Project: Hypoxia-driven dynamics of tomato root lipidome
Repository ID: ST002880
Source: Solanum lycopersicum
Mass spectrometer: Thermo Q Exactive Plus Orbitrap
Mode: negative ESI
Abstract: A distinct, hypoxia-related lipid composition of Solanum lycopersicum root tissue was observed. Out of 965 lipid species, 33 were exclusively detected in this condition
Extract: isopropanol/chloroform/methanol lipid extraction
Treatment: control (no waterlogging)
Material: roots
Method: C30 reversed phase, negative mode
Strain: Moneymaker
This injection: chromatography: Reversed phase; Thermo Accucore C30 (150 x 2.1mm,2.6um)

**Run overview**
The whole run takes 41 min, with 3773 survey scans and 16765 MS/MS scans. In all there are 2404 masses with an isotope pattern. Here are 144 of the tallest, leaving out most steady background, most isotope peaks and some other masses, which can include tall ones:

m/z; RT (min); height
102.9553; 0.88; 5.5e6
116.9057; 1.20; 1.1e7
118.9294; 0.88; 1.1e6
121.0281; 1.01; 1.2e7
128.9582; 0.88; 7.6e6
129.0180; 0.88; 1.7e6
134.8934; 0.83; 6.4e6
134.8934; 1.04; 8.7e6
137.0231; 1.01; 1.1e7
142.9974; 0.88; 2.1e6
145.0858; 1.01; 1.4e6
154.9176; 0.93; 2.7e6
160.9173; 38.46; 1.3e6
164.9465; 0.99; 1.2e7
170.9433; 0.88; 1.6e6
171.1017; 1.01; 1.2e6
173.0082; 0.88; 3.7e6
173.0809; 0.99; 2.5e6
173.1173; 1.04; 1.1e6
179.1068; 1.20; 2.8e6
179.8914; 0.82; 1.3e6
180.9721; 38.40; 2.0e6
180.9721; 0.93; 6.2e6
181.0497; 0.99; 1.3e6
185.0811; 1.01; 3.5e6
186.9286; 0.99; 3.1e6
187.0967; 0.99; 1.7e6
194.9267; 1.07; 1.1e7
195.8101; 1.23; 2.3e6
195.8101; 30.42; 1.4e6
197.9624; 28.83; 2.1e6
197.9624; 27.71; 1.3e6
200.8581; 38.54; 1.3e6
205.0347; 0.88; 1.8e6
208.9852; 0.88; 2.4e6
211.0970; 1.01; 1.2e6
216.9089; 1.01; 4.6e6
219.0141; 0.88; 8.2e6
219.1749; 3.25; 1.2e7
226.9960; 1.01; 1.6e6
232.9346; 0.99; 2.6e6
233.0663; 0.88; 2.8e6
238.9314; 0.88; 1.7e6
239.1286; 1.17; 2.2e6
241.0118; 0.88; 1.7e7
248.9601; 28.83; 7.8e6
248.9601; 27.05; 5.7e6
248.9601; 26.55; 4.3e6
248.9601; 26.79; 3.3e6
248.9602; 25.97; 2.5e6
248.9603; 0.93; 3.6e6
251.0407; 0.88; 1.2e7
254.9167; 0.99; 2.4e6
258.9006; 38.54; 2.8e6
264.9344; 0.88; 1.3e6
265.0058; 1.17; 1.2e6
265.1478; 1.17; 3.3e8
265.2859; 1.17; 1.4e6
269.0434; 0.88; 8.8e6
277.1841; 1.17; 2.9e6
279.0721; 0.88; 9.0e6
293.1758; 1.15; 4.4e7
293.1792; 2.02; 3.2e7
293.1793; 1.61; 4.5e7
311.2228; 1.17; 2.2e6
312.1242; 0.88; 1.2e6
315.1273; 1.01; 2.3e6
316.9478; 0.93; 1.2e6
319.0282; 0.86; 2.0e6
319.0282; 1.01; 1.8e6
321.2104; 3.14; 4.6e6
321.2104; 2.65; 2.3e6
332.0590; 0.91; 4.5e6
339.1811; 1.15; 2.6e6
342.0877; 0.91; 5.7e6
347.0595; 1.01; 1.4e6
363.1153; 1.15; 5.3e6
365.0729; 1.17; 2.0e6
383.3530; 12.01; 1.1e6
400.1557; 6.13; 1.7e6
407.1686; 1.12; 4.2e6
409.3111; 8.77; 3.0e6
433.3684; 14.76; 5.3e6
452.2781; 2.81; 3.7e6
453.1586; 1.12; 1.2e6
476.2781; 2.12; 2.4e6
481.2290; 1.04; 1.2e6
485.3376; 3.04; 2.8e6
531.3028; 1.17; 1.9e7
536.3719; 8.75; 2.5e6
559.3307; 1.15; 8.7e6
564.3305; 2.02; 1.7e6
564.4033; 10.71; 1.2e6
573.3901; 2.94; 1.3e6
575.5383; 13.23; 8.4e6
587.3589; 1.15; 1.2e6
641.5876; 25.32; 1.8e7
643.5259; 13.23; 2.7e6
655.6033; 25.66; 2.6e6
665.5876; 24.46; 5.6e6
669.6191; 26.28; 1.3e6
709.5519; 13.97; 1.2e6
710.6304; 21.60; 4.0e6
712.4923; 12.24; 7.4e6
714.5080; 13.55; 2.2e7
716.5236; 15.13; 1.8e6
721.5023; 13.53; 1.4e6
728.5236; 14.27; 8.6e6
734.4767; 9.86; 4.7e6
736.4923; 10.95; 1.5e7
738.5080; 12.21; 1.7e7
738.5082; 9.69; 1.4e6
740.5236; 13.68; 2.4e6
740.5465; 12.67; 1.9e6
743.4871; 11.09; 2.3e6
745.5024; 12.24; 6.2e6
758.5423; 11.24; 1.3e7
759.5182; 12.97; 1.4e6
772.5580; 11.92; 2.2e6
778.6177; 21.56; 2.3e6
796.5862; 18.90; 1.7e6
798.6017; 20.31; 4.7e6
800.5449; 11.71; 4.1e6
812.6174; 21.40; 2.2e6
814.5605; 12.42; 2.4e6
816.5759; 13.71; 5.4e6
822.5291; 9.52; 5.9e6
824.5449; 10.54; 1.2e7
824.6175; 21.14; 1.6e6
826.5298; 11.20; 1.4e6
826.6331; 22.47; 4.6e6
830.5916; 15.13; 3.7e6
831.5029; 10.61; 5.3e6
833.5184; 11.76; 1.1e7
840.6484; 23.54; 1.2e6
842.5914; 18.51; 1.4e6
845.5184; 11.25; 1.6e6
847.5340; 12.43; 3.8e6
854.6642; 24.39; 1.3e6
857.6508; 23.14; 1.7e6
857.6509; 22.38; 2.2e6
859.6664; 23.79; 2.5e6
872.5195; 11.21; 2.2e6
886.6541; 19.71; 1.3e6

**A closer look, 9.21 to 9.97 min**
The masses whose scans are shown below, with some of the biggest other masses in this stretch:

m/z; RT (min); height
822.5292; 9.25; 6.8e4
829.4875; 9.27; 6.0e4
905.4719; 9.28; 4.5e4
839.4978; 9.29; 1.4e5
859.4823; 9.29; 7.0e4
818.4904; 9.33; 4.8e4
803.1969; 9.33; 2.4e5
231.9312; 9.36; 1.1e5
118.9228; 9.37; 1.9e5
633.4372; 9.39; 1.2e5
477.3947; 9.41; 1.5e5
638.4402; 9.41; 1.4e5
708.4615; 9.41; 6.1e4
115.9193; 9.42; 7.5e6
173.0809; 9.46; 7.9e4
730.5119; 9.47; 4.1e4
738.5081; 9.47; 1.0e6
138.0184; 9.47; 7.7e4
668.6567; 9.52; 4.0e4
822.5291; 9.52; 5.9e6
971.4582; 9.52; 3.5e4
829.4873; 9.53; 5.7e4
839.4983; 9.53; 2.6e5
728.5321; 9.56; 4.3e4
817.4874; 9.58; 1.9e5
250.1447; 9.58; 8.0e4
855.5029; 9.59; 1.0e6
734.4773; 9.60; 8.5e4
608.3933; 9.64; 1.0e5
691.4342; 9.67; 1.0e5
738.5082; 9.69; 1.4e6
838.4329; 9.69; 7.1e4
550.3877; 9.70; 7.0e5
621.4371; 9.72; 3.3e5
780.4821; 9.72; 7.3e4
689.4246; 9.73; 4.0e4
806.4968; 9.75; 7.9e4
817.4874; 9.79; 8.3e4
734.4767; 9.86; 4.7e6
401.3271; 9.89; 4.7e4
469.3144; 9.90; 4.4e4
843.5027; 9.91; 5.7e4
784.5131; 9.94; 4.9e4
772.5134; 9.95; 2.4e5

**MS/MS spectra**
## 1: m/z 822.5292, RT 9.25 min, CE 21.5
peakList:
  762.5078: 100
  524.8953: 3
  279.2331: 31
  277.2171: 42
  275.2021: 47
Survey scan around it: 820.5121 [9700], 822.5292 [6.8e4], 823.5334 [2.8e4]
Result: Lipid: PC 36:6 (C44H76NO8P, [M+HCOO]-). Sum composition; the individual chains are not resolved.
Peaks: 762.5078 C43H73NO8P- (C2H4O2 lost) | 279.2331 C18H31O2- | 277.2171 C18H29O2- | 275.2021 C18H27O2-

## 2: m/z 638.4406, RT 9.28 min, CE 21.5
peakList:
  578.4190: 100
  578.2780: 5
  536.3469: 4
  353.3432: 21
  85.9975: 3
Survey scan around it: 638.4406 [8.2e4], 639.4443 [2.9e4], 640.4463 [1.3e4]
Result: lysophosphatidylcholine; LPC 23:0; C31H64NO7P; [M+HCOO]-. Branching and the place of the chain on the backbone are not determined.
Peaks: 578.4190 C30H61NO7P- (C2H4O2 lost) | 353.3432 C23H45O2-

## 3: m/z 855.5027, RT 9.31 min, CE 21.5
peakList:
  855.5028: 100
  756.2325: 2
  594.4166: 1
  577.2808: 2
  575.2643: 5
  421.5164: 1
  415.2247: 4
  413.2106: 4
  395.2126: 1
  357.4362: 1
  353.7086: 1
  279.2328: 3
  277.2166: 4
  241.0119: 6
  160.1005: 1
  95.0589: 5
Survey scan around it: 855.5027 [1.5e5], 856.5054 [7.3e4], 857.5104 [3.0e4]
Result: [M-H]- of PI 18:2_18:3, C45H77O13P (rule-based lipid annotation).
Peaks: 855.5028 C45H76O13P- (precursor) | 415.2247 C21H36O6P- | 413.2106 C21H34O6P- | 279.2328 C18H31O2- | 277.2166 C18H29O2- | 241.0119 C6H10O8P-

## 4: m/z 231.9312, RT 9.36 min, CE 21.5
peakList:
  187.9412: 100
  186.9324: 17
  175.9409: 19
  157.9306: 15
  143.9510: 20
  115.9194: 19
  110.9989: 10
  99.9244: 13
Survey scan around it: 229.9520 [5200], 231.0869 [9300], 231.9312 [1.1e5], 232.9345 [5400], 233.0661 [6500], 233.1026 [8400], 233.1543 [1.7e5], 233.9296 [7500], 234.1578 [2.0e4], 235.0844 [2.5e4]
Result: Likely inorganic or metal-containing ion.

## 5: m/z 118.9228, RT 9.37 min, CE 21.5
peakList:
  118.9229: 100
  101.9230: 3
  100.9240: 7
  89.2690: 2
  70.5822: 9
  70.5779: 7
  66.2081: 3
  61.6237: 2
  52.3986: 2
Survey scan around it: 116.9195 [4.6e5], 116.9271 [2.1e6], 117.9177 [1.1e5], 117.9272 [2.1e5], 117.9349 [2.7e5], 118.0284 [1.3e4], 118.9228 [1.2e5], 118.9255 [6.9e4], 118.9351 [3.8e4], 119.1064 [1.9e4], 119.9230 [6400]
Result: Likely inorganic or metal-containing ion. This scan alone may not settle the call. The spectrum may be mixed.

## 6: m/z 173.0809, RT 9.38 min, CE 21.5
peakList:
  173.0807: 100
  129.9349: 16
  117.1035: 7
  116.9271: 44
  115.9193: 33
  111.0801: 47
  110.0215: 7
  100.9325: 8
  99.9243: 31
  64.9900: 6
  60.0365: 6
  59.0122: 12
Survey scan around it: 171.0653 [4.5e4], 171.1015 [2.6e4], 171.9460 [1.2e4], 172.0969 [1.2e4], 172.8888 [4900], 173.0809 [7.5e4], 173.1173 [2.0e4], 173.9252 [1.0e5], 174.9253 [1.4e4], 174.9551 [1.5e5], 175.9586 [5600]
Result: Likely inorganic or metal-containing ion.

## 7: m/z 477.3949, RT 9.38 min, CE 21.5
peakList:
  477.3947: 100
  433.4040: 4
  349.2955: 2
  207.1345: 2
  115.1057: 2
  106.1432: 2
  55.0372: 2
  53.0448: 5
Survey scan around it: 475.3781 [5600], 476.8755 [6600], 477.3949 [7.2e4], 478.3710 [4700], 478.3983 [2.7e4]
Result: Tentative composition C30H53O4-. This scan alone may not settle the call.

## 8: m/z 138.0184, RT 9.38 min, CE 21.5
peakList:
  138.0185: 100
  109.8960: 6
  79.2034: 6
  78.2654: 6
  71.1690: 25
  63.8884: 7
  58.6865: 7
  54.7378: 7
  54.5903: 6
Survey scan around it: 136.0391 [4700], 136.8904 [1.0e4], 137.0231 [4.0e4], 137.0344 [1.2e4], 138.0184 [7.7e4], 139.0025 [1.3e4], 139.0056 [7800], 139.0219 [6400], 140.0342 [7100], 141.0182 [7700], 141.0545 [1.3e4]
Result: Likely inorganic or metal-containing ion. This scan alone may not settle the call.

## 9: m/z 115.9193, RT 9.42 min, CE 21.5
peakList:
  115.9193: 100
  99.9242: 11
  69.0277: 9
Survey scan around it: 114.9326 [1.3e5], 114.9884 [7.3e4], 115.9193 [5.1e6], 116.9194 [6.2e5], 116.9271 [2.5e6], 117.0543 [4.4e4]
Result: Likely inorganic or metal-containing ion. This scan alone may not settle the call.

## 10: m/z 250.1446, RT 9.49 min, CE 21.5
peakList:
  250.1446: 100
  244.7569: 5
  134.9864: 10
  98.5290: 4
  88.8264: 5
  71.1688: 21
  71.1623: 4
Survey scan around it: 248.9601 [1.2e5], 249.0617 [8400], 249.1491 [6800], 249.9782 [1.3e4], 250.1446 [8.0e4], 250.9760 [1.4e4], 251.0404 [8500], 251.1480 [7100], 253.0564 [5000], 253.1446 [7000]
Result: Likely inorganic or metal-containing ion. This scan alone may not settle the call.

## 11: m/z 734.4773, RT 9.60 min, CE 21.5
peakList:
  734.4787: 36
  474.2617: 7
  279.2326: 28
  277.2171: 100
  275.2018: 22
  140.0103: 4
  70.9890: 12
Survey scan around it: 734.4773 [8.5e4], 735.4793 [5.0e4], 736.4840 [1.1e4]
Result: Level 3: PE 18:3_18:3 | C41H70NO8P | [M-H]-. Chain lengths come from the fragments; sn-positions and double-bond positions are open.
Peaks: 734.4787 C41H69NO8P- (precursor) | 474.2617 C23H41NO7P- | 279.2326 C18H31O2- | 277.2171 C18H29O2- | 275.2018 C18H27O2-

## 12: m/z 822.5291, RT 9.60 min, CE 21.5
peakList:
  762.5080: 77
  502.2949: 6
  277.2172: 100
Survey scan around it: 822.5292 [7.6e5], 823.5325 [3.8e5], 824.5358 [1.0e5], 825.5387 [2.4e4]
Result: Lipid: PC 18:3_18:3 (C44H76NO8P, [M+HCOO]-).
Peaks: 762.5080 C43H73NO8P- (C2H4O2 lost) | 502.2949 C25H45NO7P- | 277.2172 C18H29O2-

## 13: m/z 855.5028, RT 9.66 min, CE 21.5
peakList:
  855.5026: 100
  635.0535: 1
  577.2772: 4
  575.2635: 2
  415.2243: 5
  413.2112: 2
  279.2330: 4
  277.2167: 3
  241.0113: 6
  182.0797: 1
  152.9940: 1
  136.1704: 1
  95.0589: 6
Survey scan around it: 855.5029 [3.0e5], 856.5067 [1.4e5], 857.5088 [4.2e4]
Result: The fragments point to phosphatidylinositol: PI 18:2_18:3, C45H77O13P, [M-H]-.
Peaks: 855.5026 C45H76O13P- (precursor) | 577.2772 C27H46O11P- | 575.2635 C27H44O11P- | 415.2243 C21H36O6P- | 413.2112 C28H29O3- | 279.2330 C18H31O2- | 277.2167 C18H29O2- | 241.0113 C6H10O8P-

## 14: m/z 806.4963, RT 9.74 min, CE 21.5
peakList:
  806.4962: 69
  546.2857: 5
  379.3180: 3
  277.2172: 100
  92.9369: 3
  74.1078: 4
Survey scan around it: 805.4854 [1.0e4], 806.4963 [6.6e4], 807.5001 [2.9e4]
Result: Likely the lipid PS 38:6 (C44H74NO10P, [M-H]-). This scan alone may not settle the call.
Peaks: 806.4962 C44H73NO10P- (precursor) | 277.2172 C18H29O2-

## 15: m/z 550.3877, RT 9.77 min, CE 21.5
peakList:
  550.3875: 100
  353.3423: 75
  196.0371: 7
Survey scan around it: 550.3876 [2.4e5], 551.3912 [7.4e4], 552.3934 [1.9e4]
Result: Lipid: LPE 23:0 (C28H58NO7P, [M-H]-). The spectrum gives chain length, not branching or attachment site.
Peaks: 550.3875 C28H57NO7P- (precursor) | 353.3423 C23H45O2- (C5H12NO5P lost) | 196.0371 C5H11NO5P-

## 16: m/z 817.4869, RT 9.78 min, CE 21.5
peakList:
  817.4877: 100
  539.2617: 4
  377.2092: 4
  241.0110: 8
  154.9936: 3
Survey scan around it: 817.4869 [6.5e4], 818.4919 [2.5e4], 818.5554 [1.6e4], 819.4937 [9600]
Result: Likely formula C42H75O13P ([M-H]-, ion C42H74O13P-).
Peaks: 817.4877 C42H74O13P- (precursor) | 539.2617 C24H44O11P- | 377.2092 C18H34O6P- | 241.0110 C6H10O8P-

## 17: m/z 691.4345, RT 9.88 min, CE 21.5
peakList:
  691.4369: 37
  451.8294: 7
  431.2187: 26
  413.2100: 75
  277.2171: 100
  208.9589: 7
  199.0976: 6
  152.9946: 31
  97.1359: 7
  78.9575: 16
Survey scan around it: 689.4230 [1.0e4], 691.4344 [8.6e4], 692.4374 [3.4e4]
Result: Fragments are those of a phosphatidic acid. Mass fits PA 18:3_18:3, C39H65O8P, as [M-H]-.
Peaks: 691.4369 C39H64O8P- (precursor) | 413.2100 C21H34O6P- | 277.2171 C18H29O2- | 199.0976 C10H15O4-

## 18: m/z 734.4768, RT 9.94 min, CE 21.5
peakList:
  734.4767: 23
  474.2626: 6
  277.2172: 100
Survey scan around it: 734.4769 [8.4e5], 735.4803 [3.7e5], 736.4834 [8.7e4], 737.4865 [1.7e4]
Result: [M-H]- of PE 18:3_18:3, C41H70NO8P (rule-based lipid annotation).
Peaks: 734.4767 C41H69NO8P- (precursor) | 474.2626 C23H41NO7P- | 277.2172 C18H29O2-

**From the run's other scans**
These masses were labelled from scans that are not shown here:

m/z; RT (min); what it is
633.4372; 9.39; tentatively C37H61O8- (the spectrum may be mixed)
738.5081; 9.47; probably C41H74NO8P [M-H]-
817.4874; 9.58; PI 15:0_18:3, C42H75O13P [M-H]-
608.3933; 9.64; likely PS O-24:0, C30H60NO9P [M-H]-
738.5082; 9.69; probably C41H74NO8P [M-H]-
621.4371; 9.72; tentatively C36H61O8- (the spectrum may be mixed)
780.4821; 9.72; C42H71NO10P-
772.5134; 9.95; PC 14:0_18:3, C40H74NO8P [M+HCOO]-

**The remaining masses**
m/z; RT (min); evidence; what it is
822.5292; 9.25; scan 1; PC 36:6, C44H76NO8P [M+HCOO]-
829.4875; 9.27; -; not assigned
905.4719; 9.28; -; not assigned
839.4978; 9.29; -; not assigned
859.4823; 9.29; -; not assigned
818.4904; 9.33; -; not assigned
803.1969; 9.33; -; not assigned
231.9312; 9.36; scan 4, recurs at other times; probably an inorganic or metal-containing ion (perhaps background, or a peak's tail)
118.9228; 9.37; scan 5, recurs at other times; probably an inorganic or metal-containing ion (perhaps background, or a peak's tail)
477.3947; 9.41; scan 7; tentatively C30H53O4-
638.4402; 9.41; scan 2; LPC 23:0, C31H64NO7P [M+HCOO]-
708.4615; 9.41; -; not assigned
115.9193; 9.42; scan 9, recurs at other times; probably an inorganic or metal-containing ion (perhaps background, or a peak's tail)
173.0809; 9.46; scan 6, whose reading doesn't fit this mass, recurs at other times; not assigned (perhaps background, or a peak's tail)
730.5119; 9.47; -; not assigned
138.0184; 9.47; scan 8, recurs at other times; probably an inorganic or metal-containing ion (perhaps background, or a peak's tail)
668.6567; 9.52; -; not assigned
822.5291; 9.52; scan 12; PC 18:3_18:3, C44H76NO8P [M+HCOO]-
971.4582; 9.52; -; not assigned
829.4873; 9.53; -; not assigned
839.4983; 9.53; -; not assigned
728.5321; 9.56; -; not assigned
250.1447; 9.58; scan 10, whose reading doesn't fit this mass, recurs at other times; not assigned (perhaps background, or a peak's tail)
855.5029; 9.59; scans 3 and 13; PI 18:2_18:3, C45H77O13P [M-H]-
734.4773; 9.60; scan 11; PE 18:3_18:3, C41H70NO8P [M-H]-
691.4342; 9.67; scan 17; PA 18:3_18:3, C39H65O8P [M-H]-
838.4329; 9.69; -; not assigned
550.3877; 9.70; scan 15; LPE 23:0, C28H58NO7P [M-H]-
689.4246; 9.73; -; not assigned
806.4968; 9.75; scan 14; likely PS 38:6, C44H74NO10P [M-H]-
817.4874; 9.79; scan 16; probably C42H75O13P [M-H]-
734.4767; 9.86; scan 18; PE 18:3_18:3, C41H70NO8P [M-H]-
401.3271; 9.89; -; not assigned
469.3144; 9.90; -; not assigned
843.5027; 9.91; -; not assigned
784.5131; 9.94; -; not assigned